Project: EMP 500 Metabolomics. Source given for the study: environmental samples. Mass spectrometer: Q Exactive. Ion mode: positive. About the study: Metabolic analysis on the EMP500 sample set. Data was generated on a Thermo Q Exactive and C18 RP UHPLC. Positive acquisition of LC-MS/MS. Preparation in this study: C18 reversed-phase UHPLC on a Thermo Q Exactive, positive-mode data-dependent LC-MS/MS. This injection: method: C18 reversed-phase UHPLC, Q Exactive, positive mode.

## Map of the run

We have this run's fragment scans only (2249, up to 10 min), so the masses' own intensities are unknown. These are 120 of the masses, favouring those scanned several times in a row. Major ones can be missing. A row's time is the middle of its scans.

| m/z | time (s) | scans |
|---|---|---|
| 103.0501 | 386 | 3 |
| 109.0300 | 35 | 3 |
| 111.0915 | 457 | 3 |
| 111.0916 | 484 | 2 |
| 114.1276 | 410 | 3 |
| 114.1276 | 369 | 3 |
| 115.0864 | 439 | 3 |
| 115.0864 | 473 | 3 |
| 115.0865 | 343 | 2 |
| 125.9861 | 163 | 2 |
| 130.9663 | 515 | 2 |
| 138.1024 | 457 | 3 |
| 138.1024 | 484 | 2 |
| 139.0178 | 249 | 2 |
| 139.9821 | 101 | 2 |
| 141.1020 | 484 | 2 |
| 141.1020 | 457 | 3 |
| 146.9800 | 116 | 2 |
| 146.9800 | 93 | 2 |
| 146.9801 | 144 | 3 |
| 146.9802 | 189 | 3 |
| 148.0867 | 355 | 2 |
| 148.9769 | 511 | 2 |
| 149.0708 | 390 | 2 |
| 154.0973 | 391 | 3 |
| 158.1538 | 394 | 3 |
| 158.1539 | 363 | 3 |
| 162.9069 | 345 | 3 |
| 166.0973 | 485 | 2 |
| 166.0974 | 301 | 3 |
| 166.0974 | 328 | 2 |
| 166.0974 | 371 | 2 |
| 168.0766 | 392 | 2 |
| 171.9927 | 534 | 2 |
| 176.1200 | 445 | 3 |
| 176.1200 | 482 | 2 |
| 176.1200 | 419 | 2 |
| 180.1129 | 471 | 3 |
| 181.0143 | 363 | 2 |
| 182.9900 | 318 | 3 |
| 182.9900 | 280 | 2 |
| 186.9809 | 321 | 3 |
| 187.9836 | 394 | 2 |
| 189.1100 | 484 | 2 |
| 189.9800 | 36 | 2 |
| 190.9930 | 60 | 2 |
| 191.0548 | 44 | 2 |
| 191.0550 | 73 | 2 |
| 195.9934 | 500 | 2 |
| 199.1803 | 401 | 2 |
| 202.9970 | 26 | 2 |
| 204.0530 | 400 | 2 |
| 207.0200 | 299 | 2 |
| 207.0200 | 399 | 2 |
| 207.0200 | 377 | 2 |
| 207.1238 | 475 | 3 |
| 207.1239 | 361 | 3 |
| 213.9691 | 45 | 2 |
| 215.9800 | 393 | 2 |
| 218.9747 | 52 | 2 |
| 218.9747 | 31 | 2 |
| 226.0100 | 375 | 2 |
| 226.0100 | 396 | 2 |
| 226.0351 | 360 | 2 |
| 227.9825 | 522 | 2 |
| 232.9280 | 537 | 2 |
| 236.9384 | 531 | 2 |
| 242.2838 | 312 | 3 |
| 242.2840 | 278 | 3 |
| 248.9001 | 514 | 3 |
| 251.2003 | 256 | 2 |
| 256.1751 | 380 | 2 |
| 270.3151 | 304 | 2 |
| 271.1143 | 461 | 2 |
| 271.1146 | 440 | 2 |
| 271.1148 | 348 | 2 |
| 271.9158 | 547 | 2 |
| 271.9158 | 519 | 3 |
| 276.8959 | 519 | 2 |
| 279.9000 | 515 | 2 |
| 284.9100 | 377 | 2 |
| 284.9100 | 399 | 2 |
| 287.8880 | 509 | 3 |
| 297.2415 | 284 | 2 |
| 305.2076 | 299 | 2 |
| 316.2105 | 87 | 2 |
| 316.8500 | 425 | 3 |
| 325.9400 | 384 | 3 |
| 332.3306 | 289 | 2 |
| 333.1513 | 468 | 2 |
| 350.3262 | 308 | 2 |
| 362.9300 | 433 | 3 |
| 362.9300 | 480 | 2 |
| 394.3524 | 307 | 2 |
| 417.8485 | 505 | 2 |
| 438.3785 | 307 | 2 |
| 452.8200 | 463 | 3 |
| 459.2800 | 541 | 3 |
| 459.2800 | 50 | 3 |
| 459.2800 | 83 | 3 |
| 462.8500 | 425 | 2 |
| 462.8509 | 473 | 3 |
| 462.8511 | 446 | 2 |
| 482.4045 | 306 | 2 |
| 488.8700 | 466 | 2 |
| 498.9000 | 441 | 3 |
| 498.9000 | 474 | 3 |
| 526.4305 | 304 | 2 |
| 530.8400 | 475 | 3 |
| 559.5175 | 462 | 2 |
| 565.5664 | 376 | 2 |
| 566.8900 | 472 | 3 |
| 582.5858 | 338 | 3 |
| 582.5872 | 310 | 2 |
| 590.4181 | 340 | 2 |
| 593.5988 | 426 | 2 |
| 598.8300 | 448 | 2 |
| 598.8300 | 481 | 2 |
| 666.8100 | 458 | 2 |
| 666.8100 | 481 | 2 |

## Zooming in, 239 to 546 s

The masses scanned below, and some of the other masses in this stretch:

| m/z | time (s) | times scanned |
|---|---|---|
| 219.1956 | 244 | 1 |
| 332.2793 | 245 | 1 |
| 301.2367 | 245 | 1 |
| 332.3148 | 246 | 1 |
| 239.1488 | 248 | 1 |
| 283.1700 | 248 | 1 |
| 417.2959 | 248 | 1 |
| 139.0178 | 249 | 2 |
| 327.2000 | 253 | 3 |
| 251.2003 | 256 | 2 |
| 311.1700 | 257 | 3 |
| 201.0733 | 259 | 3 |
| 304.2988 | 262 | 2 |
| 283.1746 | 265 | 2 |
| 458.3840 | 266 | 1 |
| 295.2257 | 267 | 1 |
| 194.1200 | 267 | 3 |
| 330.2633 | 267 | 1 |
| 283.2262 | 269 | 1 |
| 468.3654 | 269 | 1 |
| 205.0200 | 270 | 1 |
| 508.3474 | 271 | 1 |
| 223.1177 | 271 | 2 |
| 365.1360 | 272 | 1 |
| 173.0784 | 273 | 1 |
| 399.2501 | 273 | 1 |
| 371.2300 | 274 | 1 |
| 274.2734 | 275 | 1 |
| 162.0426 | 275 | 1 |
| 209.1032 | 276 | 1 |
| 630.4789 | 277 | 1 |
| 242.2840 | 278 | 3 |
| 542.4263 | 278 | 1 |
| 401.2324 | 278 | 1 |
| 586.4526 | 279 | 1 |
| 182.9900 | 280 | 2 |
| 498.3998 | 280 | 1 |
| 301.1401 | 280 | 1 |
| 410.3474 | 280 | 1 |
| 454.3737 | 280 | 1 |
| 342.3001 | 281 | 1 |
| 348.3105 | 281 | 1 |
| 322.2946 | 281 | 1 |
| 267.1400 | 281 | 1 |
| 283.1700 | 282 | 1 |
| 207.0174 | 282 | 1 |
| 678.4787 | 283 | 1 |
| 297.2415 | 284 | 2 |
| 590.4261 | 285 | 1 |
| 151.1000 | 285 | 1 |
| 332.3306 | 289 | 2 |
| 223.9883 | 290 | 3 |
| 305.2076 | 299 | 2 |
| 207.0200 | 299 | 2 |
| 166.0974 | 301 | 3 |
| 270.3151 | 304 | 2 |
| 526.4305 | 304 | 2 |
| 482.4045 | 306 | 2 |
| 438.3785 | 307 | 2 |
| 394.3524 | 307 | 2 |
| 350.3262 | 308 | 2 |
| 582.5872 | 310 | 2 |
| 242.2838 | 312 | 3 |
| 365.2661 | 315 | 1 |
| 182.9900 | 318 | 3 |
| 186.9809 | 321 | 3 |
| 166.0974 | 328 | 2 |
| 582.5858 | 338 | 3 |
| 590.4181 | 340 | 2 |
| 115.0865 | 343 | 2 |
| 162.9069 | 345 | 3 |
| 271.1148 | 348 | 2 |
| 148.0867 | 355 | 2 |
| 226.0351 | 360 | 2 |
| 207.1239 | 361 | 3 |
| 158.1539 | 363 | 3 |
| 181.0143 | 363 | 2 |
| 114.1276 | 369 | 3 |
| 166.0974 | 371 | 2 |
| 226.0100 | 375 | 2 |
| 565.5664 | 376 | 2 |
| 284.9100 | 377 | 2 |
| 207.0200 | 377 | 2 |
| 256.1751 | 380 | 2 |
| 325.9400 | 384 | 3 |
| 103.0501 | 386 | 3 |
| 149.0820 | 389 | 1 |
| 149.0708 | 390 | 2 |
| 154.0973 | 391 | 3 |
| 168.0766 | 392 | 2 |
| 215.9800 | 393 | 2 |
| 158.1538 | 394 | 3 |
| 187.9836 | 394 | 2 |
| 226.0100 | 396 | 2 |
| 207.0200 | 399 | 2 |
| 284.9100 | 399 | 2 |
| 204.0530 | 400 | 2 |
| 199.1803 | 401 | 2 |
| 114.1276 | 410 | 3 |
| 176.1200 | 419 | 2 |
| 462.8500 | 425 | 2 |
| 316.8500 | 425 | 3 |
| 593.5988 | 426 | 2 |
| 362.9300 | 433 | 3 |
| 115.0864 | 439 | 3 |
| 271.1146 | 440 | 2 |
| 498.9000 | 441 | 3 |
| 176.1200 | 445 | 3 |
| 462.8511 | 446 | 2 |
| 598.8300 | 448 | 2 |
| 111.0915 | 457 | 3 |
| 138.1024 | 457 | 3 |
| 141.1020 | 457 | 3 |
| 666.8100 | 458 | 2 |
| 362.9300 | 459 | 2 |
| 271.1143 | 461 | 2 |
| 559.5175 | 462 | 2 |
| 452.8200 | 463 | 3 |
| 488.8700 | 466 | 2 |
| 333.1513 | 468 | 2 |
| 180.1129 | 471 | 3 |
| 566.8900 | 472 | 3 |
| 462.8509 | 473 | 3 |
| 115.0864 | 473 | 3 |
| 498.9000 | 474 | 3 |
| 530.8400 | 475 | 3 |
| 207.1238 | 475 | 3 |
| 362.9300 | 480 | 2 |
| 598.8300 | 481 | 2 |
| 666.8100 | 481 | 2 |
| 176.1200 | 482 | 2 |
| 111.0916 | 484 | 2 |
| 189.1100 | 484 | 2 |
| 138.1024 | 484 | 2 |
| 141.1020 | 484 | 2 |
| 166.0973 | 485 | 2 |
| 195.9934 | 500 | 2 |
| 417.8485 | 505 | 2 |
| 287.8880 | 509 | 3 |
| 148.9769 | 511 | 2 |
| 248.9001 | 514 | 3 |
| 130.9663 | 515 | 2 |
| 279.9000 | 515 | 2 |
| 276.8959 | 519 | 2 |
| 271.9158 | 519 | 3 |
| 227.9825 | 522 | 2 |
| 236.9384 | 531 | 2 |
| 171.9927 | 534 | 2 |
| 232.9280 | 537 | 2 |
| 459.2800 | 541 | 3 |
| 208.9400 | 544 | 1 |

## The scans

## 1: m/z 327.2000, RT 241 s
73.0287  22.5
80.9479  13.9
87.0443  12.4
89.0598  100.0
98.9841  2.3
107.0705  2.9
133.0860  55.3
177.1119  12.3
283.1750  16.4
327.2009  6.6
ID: Likely heptaethylene glycol, OCCOCCOCCOCCOCCOCCOCCO (C14H30O8, [M+H]+). Confidence 0.73. Class: Organooxygen compounds.
Structure candidates for C14H30O8 [M+H]+, most likely first: heptaethylene glycol, OCCOCCOCCOCCOCCOCCOCCO, p=73% | other, p=27%
Peaks: 327.2009: precursor | 283.1750: C12H27O7+ (C2H4O lost) | 177.1119: C8H17O4+ from *CCOCCOCCOCCO | 133.0860: C6H13O3+ from *CCOCCOCCO | 89.0598: C4H9O2+ from *CCOCCO | 87.0443: C4H7O2+ | 73.0287: C3H5O2+

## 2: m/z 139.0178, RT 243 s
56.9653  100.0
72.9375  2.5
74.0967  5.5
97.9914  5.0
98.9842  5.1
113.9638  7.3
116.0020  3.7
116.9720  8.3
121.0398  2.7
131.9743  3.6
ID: Reads as inorganic or metal-containing ion. Confidence 0.80.

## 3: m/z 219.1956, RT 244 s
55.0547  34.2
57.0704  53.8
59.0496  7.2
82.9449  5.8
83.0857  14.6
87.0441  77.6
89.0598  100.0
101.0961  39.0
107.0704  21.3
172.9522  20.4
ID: Ion C12H27O3+, likely [M+H]+ of C12H26O3; structure open. Confidence 0.99. Class: Organooxygen compounds.
Structure candidates for C12H26O3 [M+H]+, most likely first: 1-[2-(2-butoxyethoxy)ethoxy]butane, CCCCOCCOCCOCCCC, p=45% | other, p=55%
Peaks: 107.0704: C4H11O3+ | 101.0961: C6H13O+ | 87.0441: C4H7O2+ | 83.0857: C6H11+ | 59.0496: C3H7O+ | 57.0704: C4H9+ | 55.0547: C4H7+

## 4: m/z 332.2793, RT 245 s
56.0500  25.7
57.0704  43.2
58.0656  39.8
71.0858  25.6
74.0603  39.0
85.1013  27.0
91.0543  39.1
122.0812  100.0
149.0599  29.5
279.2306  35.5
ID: Ion formula probably C18H38NO4+. Confidence 0.86.
Peaks: 279.2306: C18H31O2+ (2 H2O + NH3 lost) | 91.0543: C7H7+ | 85.1013: C6H13+ | 71.0858: C5H11+ | 57.0704: C4H9+

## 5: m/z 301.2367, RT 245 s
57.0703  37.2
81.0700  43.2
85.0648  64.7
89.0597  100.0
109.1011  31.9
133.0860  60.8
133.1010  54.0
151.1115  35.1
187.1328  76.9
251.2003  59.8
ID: Ion formula probably C17H33O4+. Confidence 0.84.
Peaks: 251.2003: C16H27O2+ | 187.1328: C10H19O3+ | 151.1115: C10H15O+ | 133.1010: C10H13+ | 109.1011: C8H13+ | 85.0648: C5H9O+ | 81.0700: C6H9+ | 57.0703: C4H9+

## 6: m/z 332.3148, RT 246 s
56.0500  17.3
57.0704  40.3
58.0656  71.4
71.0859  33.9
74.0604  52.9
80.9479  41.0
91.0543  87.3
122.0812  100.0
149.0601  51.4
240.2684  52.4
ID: Composition C19H42NO3+; not identified further. Confidence 0.92. Class: Organonitrogen compounds. This scan alone may not settle the call.
Peaks: 240.2684: C16H34N+ (C3H8O3 lost) | 122.0812: C4H12NO3+ | 91.0543: C7H7+ | 74.0604: C3H8NO+ | 71.0859: C5H11+ | 58.0656: C3H8N+ | 57.0704: C4H9+ | 56.0500: C3H6N+

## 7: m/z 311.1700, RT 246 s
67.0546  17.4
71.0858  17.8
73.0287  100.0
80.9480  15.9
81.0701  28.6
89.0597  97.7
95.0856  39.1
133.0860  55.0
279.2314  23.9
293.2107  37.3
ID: Ion C13H27O8+, likely [M+H]+ of C13H26O8; structure open. Confidence 0.77.
Structure candidates for C13H26O8 [M+H]+, most likely first: O=COCCOCCOCCOCCOCCOCCO, p=48% | O=C(O)CCOCCOCCOCCOCCOCCO, p=4% | other, p=48%
Peaks: 133.0860: C6H13O3+ | 95.0856: C7H11+ | 89.0597: C4H9O2+ | 81.0701: C6H9+ | 73.0287: C3H5O2+ | 71.0858: C5H11+ | 67.0546: C5H7+

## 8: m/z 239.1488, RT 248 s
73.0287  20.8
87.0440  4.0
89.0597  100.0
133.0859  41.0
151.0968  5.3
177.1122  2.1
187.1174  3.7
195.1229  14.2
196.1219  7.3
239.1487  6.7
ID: Likely pentaethylene glycol, OCCOCCOCCOCCOCCO (C10H22O6, [M+H]+). Confidence 0.87. Class: Organooxygen compounds.
Structure candidates for C10H22O6 [M+H]+, most likely first: pentaethylene glycol, OCCOCCOCCOCCOCCO, p=87% | other, p=13%
Peaks: 239.1487: precursor | 195.1229: C8H19O5+ (C2H4O lost) | 151.0968: C6H15O4+ from *OCCOCCOCCO | 133.0859: C6H13O3+ from *CCOCCOCCO | 89.0597: C4H9O2+ from *CCOCCO | 87.0440: C4H7O2+ | 73.0287: C3H5O2+

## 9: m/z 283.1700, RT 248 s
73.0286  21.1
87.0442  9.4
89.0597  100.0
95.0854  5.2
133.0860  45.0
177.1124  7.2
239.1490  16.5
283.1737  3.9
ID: Small ions: 95.0854 C7H11+, 89.0597 C4H9O2+, 87.0442 C4H7O2+, 73.0286 C3H5O2+. Often a marker: 89.0597 (polyethylene glycol unit); isomers are possible.

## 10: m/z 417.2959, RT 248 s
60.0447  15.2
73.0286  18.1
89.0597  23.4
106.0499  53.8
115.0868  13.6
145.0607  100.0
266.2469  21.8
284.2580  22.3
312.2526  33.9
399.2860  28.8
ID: Ion C21H41N2O6+, likely [M+H]+ of C21H40N2O6; structure open. Confidence 0.87. Class: Carboxylic acids and derivatives. This scan alone may not settle the call.
Structure candidates for C21H40N2O6 [M+H]+, most likely first: CCCCCCCCCCCCCC(O)CC(=O)NCC(=O)NC(CO)C(=O)O (in silico), p=12% | CC(C)CCCCCCCCCCC(O)CC(=O)NCC(=O)NC(CO)C(=O)O (in silico), p=5% | other, p=83%
Peaks: 399.2860: C21H39N2O5+ (H2O lost) | 312.2526: C18H34NO3+ | 284.2580: C17H34NO2+ | 266.2469: C17H32NO+ | 145.0607: C5H9N2O3+ | 115.0868: C5H11N2O+ | 106.0499: C3H8NO3+ | 73.0286: C3H5O2+ | 60.0447: C2H6NO+

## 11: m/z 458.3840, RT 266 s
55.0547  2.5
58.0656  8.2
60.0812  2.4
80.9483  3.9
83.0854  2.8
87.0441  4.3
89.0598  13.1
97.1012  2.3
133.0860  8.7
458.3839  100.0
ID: Ion formula probably C26H52NO5+. This scan alone may not settle the call. Confidence 0.80.
Peaks: 458.3839: precursor | 97.1012: C7H13+ | 87.0441: C4H7O2+ | 83.0854: C6H11+ | 60.0812: C3H10N+ | 58.0656: C3H8N+ | 55.0547: C4H7+

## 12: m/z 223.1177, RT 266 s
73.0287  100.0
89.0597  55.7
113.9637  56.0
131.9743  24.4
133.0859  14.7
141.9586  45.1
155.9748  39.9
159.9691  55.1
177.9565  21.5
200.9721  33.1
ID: Tentatively 2-[2-[2-(2-hydroxyethoxy)ethoxy]ethoxy]ethyl formate, O=COCCOCCOCCOCCO (C9H18O6, [M+H]+). Some main peaks are unassigned, so the spectrum may be mixed.

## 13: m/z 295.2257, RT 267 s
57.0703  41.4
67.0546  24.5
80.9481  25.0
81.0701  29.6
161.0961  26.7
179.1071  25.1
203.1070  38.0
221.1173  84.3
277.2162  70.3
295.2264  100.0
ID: Ion C18H31O3+, likely [M+H]+ of C18H30O3; structure open. Confidence 0.72.
Peaks: 295.2264: precursor | 277.2162: C18H29O2+ (H2O lost) | 179.1071: C11H15O2+ | 161.0961: C11H13O+ | 81.0701: C6H9+ | 67.0546: C5H7+ | 57.0703: C4H9+

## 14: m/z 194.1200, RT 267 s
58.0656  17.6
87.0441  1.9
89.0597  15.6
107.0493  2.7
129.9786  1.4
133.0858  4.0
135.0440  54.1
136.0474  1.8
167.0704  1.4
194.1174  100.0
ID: Ion C11H16NO2+, likely [M+H]+ of C11H15NO2; structure open. Confidence 0.83.
Structure candidates for C11H15NO2 [M+H]+, most likely first: Butyl 4-aminobenzoate, CCCCOC(=O)c1ccc(N)cc1, p=20% | pentyl pyridine-4-carboxylate, CCCCCOC(=O)c1ccncc1, p=4% | other, p=76%
Peaks: 194.1174: precursor | 135.0440: C8H7O2+ (C3H9N lost) | 107.0493: C7H7O+ (C4H9NO lost) | 58.0656: C3H8N+

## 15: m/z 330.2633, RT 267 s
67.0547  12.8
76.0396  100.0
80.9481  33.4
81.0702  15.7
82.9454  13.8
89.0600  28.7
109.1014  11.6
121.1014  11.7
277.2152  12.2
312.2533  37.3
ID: Ion C18H36NO4+, likely [M+H]+ of C18H35NO4; structure open. Confidence 0.86.
Structure candidates for C18H35NO4 [M+H]+, most likely first: 3-hydroxyhexadecanoyl glycine, CCCCCCCCCCCCCC(O)CC(=O)NCC(=O)O, p=20% | other, p=80%
Peaks: 312.2533: C18H34NO3+ (H2O lost) | 277.2152: C18H29O2+ (2 H2O + NH3 lost) | 121.1014: C9H13+ | 109.1014: C8H13+ | 81.0702: C6H9+ | 76.0396: C2H6NO2+ | 67.0547: C5H7+

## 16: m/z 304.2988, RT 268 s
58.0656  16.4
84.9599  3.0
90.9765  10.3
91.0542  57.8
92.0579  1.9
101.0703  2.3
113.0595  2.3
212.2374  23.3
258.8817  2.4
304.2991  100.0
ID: Tentatively Benzododecinium, CCCCCCCCCCCC[N+](C)(C)Cc1ccccc1 or a related isomer (C21H38N, [M]+). Confidence 0.69. Class: Benzene and substituted derivatives.
Peaks: 304.2991: precursor | 212.2374: C14H30N+ (C7H8 lost) | 91.0542: C7H7+ | 58.0656: C3H8N+

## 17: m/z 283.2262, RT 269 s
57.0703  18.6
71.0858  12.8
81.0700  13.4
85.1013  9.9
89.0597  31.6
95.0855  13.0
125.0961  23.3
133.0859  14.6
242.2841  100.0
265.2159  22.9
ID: Composition C17H31O3+; not identified further. This scan alone may not settle the call. Confidence 0.90.
Peaks: 265.2159: C17H29O2+ (H2O lost) | 125.0961: C8H13O+ | 95.0855: C7H11+ | 85.1013: C6H13+ | 81.0700: C6H9+ | 71.0858: C5H11+ | 57.0703: C4H9+

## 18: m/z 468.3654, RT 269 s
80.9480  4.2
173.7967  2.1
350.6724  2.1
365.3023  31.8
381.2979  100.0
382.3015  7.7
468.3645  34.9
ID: Ion formula probably C25H51NNaO5+. Confidence 0.55.
Peaks: 468.3645: precursor | 365.3023: C21H42NaO3+

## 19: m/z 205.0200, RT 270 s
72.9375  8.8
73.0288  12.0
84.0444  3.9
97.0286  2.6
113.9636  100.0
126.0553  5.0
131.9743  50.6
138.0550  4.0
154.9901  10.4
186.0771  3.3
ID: Reads as inorganic or metal-containing ion. Confidence 0.80.

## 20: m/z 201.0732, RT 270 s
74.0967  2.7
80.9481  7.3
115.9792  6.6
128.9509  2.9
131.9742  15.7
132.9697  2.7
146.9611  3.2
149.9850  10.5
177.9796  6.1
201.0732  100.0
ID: Reads as inorganic or metal-containing ion. Confidence 0.80.

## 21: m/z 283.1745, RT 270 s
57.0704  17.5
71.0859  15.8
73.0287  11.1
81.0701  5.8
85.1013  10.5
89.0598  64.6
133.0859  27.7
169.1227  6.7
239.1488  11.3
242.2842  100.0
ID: Likely Hexaethylene glycol, OCCOCCOCCOCCOCCOCCO (C12H26O7, [M+H]+). Confidence 0.84. Class: Organooxygen compounds.
Structure candidates for C12H26O7 [M+H]+, most likely first: Hexaethylene glycol, OCCOCCOCCOCCOCCOCCO, p=84% | other, p=16%
Peaks: 239.1488: C10H23O6+ (C2H4O lost) | 169.1227: C10H17O2+ | 133.0859: C6H13O3+ from *CCOCCOCCO | 89.0598: C4H9O2+ from *CCOCCO | 85.1013: C6H13+ | 81.0701: C6H9+ | 73.0287: C3H5O2+ | 71.0859: C5H11+ | 57.0704: C4H9+

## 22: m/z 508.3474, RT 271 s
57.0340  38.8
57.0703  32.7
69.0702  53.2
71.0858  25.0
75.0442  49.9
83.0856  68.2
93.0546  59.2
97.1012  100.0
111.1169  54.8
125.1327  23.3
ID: Candidate ion formulas, none certain: C25H50NO9+, score 0.68. If right, neutral C25H46O9, [M+NH4]+. If C25H50NO9+: peaks explained: 125.1327 C9H17+, 111.1169 C8H15+, 97.1012 C7H13+, 93.0546 C3H9O3+, 83.0856 C6H11+, 75.0442 C3H7O2+, 71.0858 C5H11+, 69.0702 C5H9+, 57.0703 C4H9+, 57.0340 C3H5O+.

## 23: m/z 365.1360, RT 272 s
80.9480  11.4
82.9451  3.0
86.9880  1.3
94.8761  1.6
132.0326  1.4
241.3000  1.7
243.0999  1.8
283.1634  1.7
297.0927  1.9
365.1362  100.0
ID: Ion formula probably C20H22NaO5+. This scan alone may not settle the call.

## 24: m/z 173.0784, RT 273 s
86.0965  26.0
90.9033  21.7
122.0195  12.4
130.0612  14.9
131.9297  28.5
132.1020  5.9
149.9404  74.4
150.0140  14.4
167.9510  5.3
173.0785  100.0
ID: Unassigned.

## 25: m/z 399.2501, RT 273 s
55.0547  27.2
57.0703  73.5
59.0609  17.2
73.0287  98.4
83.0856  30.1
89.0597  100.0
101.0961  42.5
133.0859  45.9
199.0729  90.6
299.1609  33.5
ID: Likely Tri(butoxyethyl)phosphate, CCCCOCCOP(=O)(OCCOCCCC)OCCOCCCC (C18H39O7P, [M+H]+). Confidence 0.87. Class: Organic phosphoric acids and derivatives.
Structure candidates for C18H39O7P [M+H]+, most likely first: Tri(butoxyethyl)phosphate, CCCCOCCOP(=O)(OCCOCCCC)OCCOCCCC, p=87% | other, p=13%
Peaks: 299.1609: C12H28O6P+ from *OP(=O)(OCCOCCCC)OCCOCCCC | 199.0729: C6H16O5P+ | 133.0859: C6H13O3+ | 101.0961: C6H13O+ from *CCOCCCC | 89.0597: C4H9O2+ | 83.0856: C6H11+ | 73.0287: C3H5O2+ | 57.0703: C4H9+ from *CCCC | 55.0547: C4H7+

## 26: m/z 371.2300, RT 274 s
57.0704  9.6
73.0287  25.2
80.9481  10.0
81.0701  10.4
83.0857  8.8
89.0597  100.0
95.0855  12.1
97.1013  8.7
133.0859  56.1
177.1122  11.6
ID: [M+H]+ of C16H34O9; probably Octaethylene glycol, OCCOCCOCCOCCOCCOCCOCCOCCO or a near isomer. Confidence 0.74.
Structure candidates for C16H34O9 [M+H]+, most likely first: Octaethylene glycol, OCCOCCOCCOCCOCCOCCOCCOCCO, p=44% | other, p=56%
Peaks: 177.1122: C8H17O4+ | 133.0859: C6H13O3+ | 97.1013: C7H13+ | 95.0855: C7H11+ | 89.0597: C4H9O2+ | 83.0857: C6H11+ | 81.0701: C6H9+ | 73.0287: C3H5O2+ | 57.0704: C4H9+

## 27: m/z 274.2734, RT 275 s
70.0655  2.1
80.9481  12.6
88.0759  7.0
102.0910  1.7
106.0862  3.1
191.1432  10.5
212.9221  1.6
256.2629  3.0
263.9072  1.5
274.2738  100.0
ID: Composition C16H36NO2+; not identified further.

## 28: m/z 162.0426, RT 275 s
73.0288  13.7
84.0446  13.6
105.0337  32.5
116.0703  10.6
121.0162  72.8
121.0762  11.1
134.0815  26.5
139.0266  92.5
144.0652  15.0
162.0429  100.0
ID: Probably not a sample metabolite as such: calcium adduct ion, CaC2H10N4O2+. Confidence 0.67.

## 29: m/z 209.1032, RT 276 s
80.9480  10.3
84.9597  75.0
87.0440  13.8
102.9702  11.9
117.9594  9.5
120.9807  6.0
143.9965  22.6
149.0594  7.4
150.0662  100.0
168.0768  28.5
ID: Ion formula probably C9H13N4O2+. Another ion of the same compound would help confirm this. Confidence 0.69.
Peaks: 168.0768: C7H10N3O2+ (C2H3N lost) | 150.0662: C7H8N3O+ (C2H5NO lost) | 87.0440: C4H7O2+

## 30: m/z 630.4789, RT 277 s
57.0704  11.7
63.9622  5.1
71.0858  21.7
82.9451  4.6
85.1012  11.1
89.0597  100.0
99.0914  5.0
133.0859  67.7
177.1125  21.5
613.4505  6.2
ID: Tentatively CCCCCCCCCCCOCCOCCOCCOCCOCCOCCOCCOCCOCCOCCO or a related isomer (C31H64O11, [M+NH4]+). Confidence 0.59. Class: Organooxygen compounds.
Peaks: 613.4505: C31H65O11+ (NH3 lost) | 177.1125: C8H17O4+ | 133.0859: C6H13O3+ | 89.0597: C4H9O2+ | 85.1012: C6H13+ | 71.0858: C5H11+ | 57.0704: C4H9+

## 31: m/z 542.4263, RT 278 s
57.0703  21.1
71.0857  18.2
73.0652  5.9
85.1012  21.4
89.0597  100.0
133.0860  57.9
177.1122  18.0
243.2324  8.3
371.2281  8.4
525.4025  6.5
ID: Tentatively CCCCCCCCCCCOCCOCCOCCOCCOCCOCCOCCOCCO or a related isomer (C27H56O9, [M+NH4]+). Confidence 0.61. Class: Organooxygen compounds.
Peaks: 525.4025: C27H57O9+ (NH3 lost) | 371.2281: C16H35O9+ | 243.2324: C15H31O2+ | 177.1122: C8H17O4+ | 133.0860: C6H13O3+ | 89.0597: C4H9O2+ | 85.1012: C6H13+ | 73.0652: C4H9O+ | 71.0857: C5H11+ | 57.0703: C4H9+

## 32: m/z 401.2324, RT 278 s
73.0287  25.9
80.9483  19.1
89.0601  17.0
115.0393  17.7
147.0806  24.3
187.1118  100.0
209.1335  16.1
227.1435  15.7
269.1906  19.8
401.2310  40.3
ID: Ion formula probably C24H33O5+. Confidence 0.73.
Peaks: 401.2310: precursor | 269.1906: C19H25O+ | 227.1435: C16H19O+ | 209.1335: C16H17+ | 187.1118: C13H15O+ | 147.0806: C10H11O+ | 115.0393: C5H7O3+ | 73.0287: C3H5O2+

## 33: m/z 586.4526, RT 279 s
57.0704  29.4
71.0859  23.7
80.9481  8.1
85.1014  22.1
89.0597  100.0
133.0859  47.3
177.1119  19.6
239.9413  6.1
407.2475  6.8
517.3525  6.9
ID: Tentatively CCCCCCCCCCCOCCOCCOCCOCCOCCOCCOCCOCCOCCO or a related isomer (C29H60O10, [M+NH4]+). Confidence 0.53. Class: Organooxygen compounds.
Peaks: 177.1119: C8H17O4+ | 133.0859: C6H13O3+ | 89.0597: C4H9O2+ | 85.1014: C6H13+ | 71.0859: C5H11+ | 57.0704: C4H9+

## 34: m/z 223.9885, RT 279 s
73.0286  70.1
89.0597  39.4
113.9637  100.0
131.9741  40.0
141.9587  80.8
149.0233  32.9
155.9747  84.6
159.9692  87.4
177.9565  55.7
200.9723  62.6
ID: Reads as inorganic or metal-containing ion. Confidence 0.80.

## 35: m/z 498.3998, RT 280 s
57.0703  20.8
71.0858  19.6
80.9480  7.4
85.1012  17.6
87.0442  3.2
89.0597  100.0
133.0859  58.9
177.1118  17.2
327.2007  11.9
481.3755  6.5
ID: Tentatively CCCCCCCCCCCOCCOCCOCCOCCOCCOCCOCCO or a related isomer (C25H52O8, [M+NH4]+). Confidence 0.70. Class: Organooxygen compounds.
Peaks: 481.3755: C25H53O8+ (NH3 lost) | 327.2007: C14H31O8+ | 177.1118: C8H17O4+ | 133.0859: C6H13O3+ | 89.0597: C4H9O2+ | 85.1012: C6H13+ | 71.0858: C5H11+ | 57.0703: C4H9+

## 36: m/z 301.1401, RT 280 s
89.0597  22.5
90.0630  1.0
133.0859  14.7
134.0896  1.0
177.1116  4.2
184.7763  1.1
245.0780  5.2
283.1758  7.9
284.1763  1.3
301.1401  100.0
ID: Ion formula probably C16H22NaO4+. This scan alone may not settle the call. Confidence 0.81.
Peaks: 301.1401: precursor | 245.0780: C12H14NaO4+ (C4H8 lost)

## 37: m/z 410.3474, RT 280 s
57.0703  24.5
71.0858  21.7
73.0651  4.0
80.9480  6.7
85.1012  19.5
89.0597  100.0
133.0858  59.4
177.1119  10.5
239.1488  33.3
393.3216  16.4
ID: Tentatively 2-[2-[2-[2-(2-undecoxyethoxy)ethoxy]ethoxy]ethoxy]ethanol, CCCCCCCCCCCOCCOCCOCCOCCOCCO or a related isomer (C21H44O6, [M+NH4]+). Confidence 0.57. Class: Organooxygen compounds.
Peaks: 393.3216: C21H45O6+ (NH3 lost) | 239.1488: C10H23O6+ | 85.1012: C6H13+ | 73.0651: C4H9O+ | 71.0858: C5H11+ | 57.0703: C4H9+

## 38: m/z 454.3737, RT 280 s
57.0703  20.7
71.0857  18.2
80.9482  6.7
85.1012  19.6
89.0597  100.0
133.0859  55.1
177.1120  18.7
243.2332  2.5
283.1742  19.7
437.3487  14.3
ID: Tentatively CCCCCCCCCCCOCCOCCOCCOCCOCCOCCO or a related isomer (C23H48O7, [M+NH4]+). Confidence 0.67. Class: Organooxygen compounds.
Peaks: 437.3487: C23H49O7+ (NH3 lost) | 283.1742: C12H27O7+ | 177.1120: C8H17O4+ | 133.0859: C6H13O3+ | 89.0597: C4H9O2+ | 85.1012: C6H13+ | 71.0857: C5H11+ | 57.0703: C4H9+

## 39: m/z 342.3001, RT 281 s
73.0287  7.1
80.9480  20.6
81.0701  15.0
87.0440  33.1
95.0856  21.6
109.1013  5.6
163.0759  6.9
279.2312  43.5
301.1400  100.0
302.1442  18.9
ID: Ion C20H40NO3+, likely [M+NH4]+ of C20H36O3; structure open.

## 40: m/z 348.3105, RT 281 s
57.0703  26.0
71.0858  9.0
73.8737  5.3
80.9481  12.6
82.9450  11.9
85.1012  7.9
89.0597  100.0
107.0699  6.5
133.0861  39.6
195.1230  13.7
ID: Composition C19H42NO4+; not identified further. Confidence 0.94.
Peaks: 107.0699: C4H11O3+ | 85.1012: C6H13+ | 71.0858: C5H11+ | 57.0703: C4H9+

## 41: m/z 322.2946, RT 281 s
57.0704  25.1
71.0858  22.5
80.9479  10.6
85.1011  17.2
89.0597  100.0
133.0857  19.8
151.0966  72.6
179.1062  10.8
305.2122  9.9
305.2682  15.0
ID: [M+NH4]+ of C17H36O4; probably 2-[2-(2-undecoxyethoxy)ethoxy]ethanol, CCCCCCCCCCCOCCOCCOCCO or a near isomer. Confidence 0.72. Class: Organooxygen compounds.
Peaks: 305.2682: C17H37O4+ (NH3 lost) | 151.0966: C6H15O4+ | 85.1011: C6H13+ | 71.0858: C5H11+ | 57.0704: C4H9+

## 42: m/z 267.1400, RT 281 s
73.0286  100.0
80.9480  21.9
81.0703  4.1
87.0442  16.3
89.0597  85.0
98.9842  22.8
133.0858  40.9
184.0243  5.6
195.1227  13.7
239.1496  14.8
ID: Small ions: 89.0597 C4H9O2+, 87.0442 C4H7O2+, 73.0286 C3H5O2+. Often a marker: 89.0597 (polyethylene glycol unit); isomers are possible.

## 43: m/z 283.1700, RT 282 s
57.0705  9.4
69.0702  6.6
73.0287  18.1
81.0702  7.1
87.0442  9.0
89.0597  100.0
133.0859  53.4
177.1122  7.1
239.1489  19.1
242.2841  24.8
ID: Small ions: 89.0597 C4H9O2+, 87.0442 C4H7O2+, 81.0702 C6H9+, 73.0287 C3H5O2+, 69.0702 C5H9+, 57.0705 C4H9+. Often a marker: 89.0597 (polyethylene glycol unit); isomers are possible.

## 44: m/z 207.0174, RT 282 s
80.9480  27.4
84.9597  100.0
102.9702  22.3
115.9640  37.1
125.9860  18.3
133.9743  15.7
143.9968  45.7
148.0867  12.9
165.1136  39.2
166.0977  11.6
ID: Reads as inorganic or metal-containing ion. This scan alone may not settle the call. Confidence 0.78.

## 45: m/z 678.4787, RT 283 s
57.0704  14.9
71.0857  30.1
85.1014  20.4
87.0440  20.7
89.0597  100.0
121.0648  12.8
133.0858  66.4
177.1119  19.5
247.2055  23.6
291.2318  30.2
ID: Ion C35H68NO11+, likely [M+NH4]+ of C35H64O11; structure open. Confidence 0.99. Class: Phenol ethers.
Structure candidates for C35H64O11 [M+NH4]+, most likely first: CCCCCCCCCc1ccc(OCCOCCOCCOCCOCCOCCOCCOCCOCCOCCO)cc1, p=29% | CCCCCCC(C)(C)c1ccc(OCCOCCOCCOCCOCCOCCOCCOCCOCCOCCO)cc1, p=14% | CC(C)C(C)CC(C)(C)c1ccc(OCCOCCOCCOCCOCCOCCOCCOCCOCCOCCO)cc1, p=6% | CC(C)CCCCCCc1ccc(OCCOCCOCCOCCOCCOCCOCCOCCOCCOCCO)cc1, p=3% | other, p=48%
Peaks: 291.2318: C19H31O2+ | 247.2055: C17H27O+ | 177.1119: C8H17O4+ | 133.0858: C6H13O3+ | 121.0648: C8H9O+ | 89.0597: C4H9O2+ | 87.0440: C4H7O2+ | 85.1014: C6H13+ | 71.0857: C5H11+ | 57.0704: C4H9+

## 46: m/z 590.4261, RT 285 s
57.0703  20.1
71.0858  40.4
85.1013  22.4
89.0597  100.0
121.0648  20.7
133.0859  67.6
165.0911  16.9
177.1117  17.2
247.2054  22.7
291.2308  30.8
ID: Tentatively CCCCCCCCCc1ccc(OCCOCCOCCOCCOCCOCCOCCOCCO)cc1 or a related isomer (C31H56O9, [M+NH4]+). Confidence 0.52. Class: Phenol ethers.
Structure candidates for C31H56O9 [M+NH4]+, most likely first: CCCCCCCCCc1ccc(OCCOCCOCCOCCOCCOCCOCCOCCO)cc1, p=30% | CCCCCCC(C)(C)c1ccc(OCCOCCOCCOCCOCCOCCOCCOCCO)cc1, p=20% | other, p=50%
Peaks: 291.2308: C19H31O2+ | 247.2054: C17H27O+ | 165.0911: C10H13O2+ | 121.0648: C8H9O+ | 85.1013: C6H13+ | 71.0858: C5H11+ | 57.0703: C4H9+

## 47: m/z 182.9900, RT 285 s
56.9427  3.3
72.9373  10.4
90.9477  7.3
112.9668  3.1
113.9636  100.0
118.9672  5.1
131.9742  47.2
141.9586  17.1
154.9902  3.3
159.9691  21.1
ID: Reads as inorganic or metal-containing ion. Confidence 0.80.

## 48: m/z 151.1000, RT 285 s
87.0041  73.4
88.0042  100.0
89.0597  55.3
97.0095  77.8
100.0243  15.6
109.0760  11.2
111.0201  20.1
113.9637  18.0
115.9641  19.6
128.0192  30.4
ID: Unassigned.

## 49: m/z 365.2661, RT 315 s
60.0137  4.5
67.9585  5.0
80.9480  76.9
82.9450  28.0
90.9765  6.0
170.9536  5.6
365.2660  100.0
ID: Ion formula probably C22H37O4+. This scan alone may not settle the call. Some main peaks are unassigned, so the spectrum may be mixed.

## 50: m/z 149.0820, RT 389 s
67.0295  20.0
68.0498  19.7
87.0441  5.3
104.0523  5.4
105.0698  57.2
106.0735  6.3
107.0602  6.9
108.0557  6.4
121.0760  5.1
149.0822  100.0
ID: Ion C7H9N4+, likely [M+H]+ of C7H8N4; structure open.

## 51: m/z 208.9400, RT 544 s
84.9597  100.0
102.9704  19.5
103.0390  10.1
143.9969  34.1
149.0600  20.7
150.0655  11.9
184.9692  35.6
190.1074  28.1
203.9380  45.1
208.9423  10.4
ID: Reads as inorganic or metal-containing ion. Confidence 0.80.

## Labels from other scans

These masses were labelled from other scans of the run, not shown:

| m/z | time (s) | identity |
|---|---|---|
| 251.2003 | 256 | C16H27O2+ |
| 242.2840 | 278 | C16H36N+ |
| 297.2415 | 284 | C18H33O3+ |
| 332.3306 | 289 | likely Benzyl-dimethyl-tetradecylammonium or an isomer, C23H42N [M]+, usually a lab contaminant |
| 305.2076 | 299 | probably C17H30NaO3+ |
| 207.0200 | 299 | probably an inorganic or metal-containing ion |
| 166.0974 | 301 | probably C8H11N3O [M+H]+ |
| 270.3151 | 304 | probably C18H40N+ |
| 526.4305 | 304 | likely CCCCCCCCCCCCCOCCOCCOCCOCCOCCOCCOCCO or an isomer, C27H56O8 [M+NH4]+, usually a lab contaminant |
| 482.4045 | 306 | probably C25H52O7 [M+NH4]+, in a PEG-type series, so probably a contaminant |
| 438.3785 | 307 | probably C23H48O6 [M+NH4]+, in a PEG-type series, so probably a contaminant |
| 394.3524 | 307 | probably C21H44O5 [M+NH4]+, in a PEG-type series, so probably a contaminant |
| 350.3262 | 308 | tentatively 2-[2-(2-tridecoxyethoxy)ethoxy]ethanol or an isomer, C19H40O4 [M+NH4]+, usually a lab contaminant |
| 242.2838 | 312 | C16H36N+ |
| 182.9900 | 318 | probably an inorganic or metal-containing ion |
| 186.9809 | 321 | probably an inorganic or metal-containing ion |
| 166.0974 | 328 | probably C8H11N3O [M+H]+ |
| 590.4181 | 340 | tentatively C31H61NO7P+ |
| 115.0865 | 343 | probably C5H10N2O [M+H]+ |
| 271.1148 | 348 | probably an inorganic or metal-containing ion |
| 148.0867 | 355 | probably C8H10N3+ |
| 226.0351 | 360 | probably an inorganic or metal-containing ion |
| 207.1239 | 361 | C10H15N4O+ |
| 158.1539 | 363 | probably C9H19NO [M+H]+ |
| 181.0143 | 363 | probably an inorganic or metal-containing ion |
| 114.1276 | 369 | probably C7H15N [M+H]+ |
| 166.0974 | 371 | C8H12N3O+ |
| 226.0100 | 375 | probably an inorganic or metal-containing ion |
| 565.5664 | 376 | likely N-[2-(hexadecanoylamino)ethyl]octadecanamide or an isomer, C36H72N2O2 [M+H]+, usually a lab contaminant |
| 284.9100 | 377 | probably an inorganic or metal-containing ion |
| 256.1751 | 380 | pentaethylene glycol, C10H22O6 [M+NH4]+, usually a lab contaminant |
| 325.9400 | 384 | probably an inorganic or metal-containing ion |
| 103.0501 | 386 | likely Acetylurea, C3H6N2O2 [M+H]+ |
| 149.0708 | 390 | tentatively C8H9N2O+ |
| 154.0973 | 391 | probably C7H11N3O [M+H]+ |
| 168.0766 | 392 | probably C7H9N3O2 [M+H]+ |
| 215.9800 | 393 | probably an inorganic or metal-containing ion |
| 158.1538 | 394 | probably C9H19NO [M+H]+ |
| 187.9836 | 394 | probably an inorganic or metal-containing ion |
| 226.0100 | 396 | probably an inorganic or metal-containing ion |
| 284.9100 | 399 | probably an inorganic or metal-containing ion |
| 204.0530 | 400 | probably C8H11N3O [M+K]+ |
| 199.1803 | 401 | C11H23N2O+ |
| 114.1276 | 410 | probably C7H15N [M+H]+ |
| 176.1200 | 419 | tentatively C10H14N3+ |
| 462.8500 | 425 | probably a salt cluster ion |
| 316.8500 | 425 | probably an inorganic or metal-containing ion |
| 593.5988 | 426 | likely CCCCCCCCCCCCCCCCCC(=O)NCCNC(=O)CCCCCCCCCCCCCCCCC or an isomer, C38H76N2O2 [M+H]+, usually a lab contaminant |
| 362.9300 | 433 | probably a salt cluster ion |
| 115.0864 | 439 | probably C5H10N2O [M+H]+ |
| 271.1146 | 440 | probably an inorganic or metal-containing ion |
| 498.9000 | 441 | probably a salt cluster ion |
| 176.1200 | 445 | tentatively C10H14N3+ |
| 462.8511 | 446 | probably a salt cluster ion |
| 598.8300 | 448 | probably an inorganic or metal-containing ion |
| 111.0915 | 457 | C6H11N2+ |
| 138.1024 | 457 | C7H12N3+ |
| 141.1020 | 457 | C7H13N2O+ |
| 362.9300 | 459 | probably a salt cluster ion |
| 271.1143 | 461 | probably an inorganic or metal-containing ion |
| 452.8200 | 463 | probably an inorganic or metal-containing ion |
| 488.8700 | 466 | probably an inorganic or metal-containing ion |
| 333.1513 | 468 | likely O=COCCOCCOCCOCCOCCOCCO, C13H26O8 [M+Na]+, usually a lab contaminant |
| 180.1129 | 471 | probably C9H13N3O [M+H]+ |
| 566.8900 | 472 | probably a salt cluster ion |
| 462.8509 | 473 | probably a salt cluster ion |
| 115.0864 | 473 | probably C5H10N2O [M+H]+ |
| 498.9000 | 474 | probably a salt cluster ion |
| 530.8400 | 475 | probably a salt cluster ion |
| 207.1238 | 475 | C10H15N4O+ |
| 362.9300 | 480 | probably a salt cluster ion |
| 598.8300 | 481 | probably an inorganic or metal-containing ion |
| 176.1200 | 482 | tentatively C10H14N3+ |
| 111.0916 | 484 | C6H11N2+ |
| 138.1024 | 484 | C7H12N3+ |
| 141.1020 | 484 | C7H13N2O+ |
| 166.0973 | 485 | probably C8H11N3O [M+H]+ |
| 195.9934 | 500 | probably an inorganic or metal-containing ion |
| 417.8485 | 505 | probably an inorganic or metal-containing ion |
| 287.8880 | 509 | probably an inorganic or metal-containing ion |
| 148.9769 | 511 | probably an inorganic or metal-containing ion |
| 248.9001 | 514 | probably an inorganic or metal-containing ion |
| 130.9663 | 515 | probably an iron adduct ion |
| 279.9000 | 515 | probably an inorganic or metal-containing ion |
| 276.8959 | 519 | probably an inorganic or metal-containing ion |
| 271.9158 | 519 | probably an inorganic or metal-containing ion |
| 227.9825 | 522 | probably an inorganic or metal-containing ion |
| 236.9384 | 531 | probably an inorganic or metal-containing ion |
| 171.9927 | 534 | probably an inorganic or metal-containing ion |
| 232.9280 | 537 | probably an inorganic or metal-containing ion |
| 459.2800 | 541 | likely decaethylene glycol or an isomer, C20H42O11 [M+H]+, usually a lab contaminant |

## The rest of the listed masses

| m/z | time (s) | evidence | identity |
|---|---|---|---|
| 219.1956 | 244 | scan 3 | probably C12H26O3 [M+H]+ |
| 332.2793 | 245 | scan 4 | tentatively C18H38NO4+ |
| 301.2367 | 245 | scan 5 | tentatively C17H33O4+ |
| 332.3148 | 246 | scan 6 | probably C19H42NO3+ |
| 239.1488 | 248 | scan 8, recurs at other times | likely pentaethylene glycol, C10H22O6 [M+H]+, usually a lab contaminant (perhaps background, or a peak's tail) |
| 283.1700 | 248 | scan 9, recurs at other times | no label (perhaps background, or a peak's tail) |
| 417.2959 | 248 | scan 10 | probably C21H40N2O6 [M+H]+ |
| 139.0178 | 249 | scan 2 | probably an inorganic or metal-containing ion |
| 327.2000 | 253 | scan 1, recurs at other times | likely heptaethylene glycol, C14H30O8 [M+H]+, usually a lab contaminant (perhaps background, or a peak's tail) |
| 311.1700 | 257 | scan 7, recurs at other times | probably C13H26O8 [M+H]+ (perhaps background, or a peak's tail) |
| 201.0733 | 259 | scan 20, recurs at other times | probably an inorganic or metal-containing ion (perhaps background, or a peak's tail) |
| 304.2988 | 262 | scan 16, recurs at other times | tentatively Benzododecinium or an isomer, C21H38N [M]+, usually a lab contaminant (perhaps background, or a peak's tail) |
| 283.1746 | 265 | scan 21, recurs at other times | likely Hexaethylene glycol, C12H26O7 [M+H]+, usually a lab contaminant (perhaps background, or a peak's tail) |
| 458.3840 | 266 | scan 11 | tentatively C26H52NO5+ |
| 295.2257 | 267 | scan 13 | probably C18H30O3 [M+H]+ |
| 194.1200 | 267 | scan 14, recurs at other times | probably C11H15NO2 [M+H]+ (perhaps background, or a peak's tail) |
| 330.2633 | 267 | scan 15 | probably C18H35NO4 [M+H]+ |
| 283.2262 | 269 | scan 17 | probably C17H31O3+ |
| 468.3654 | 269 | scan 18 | tentatively C25H51NNaO5+ |
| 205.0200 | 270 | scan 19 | probably an inorganic or metal-containing ion |
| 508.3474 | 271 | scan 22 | no label |
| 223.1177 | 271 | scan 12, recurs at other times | tentatively 2-[2-[2-(2-hydroxyethoxy)ethoxy]ethoxy]ethyl formate, C9H18O6 [M+H]+ (the spectrum may be mixed), usually a lab contaminant (perhaps background, or a peak's tail) |
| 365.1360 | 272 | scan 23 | tentatively C20H22NaO5+ |
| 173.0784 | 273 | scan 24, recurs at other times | no label (perhaps background, or a peak's tail) |
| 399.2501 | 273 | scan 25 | likely Tri(butoxyethyl)phosphate, C18H39O7P [M+H]+, usually a lab contaminant |
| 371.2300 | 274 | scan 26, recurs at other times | likely Octaethylene glycol or an isomer, C16H34O9 [M+H]+, usually a lab contaminant (perhaps background, or a peak's tail) |
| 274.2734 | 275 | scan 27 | probably C16H36NO2+ |
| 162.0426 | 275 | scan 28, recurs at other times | probably a calcium adduct ion (perhaps background, or a peak's tail) |
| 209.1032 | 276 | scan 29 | tentatively C9H13N4O2+ |
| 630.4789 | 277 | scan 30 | tentatively CCCCCCCCCCCOCCOCCOCCOCCOCCOCCOCCOCCOCCOCCO or an isomer, C31H64O11 [M+NH4]+, usually a lab contaminant |
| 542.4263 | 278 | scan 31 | tentatively CCCCCCCCCCCOCCOCCOCCOCCOCCOCCOCCOCCO or an isomer, C27H56O9 [M+NH4]+, usually a lab contaminant |
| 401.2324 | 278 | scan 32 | tentatively C24H33O5+ |
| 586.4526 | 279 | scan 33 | tentatively CCCCCCCCCCCOCCOCCOCCOCCOCCOCCOCCOCCOCCO or an isomer, C29H60O10 [M+NH4]+, usually a lab contaminant |
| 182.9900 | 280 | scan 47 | probably an inorganic or metal-containing ion |
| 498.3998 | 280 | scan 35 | tentatively CCCCCCCCCCCOCCOCCOCCOCCOCCOCCOCCO or an isomer, C25H52O8 [M+NH4]+, usually a lab contaminant |
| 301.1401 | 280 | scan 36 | tentatively C16H22NaO4+ |
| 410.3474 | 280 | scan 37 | tentatively 2-[2-[2-[2-(2-undecoxyethoxy)ethoxy]ethoxy]ethoxy]ethanol or an isomer, C21H44O6 [M+NH4]+, usually a lab contaminant |
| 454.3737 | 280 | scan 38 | tentatively CCCCCCCCCCCOCCOCCOCCOCCOCCOCCO or an isomer, C23H48O7 [M+NH4]+, usually a lab contaminant |
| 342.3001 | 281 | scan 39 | probably C20H36O3 [M+NH4]+ |
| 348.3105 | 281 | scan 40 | C19H42NO4+ |
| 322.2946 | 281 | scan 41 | likely 2-[2-(2-undecoxyethoxy)ethoxy]ethanol or an isomer, C17H36O4 [M+NH4]+, usually a lab contaminant |
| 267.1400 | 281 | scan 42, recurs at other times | no label (perhaps background, or a peak's tail) |
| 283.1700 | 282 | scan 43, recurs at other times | no label (perhaps background, or a peak's tail) |
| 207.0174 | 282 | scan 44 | probably an inorganic or metal-containing ion |
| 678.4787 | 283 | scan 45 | probably C35H64O11 [M+NH4]+, in a PEG-type series, so probably a contaminant |
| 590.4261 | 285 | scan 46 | tentatively CCCCCCCCCc1ccc(OCCOCCOCCOCCOCCOCCOCCOCCO)cc1 or an isomer, C31H56O9 [M+NH4]+, usually a lab contaminant |
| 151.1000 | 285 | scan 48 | no label |
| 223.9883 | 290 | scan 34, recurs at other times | probably an inorganic or metal-containing ion (perhaps background, or a peak's tail) |
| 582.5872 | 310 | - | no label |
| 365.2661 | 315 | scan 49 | tentatively C22H37O4+ (the spectrum may be mixed) |
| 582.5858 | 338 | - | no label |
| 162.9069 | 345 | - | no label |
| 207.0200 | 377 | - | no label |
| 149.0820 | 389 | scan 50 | probably C7H8N4 [M+H]+ |
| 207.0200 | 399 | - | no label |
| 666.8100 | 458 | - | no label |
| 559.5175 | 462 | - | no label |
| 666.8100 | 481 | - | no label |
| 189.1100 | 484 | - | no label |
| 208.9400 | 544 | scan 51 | probably an inorganic or metal-containing ion |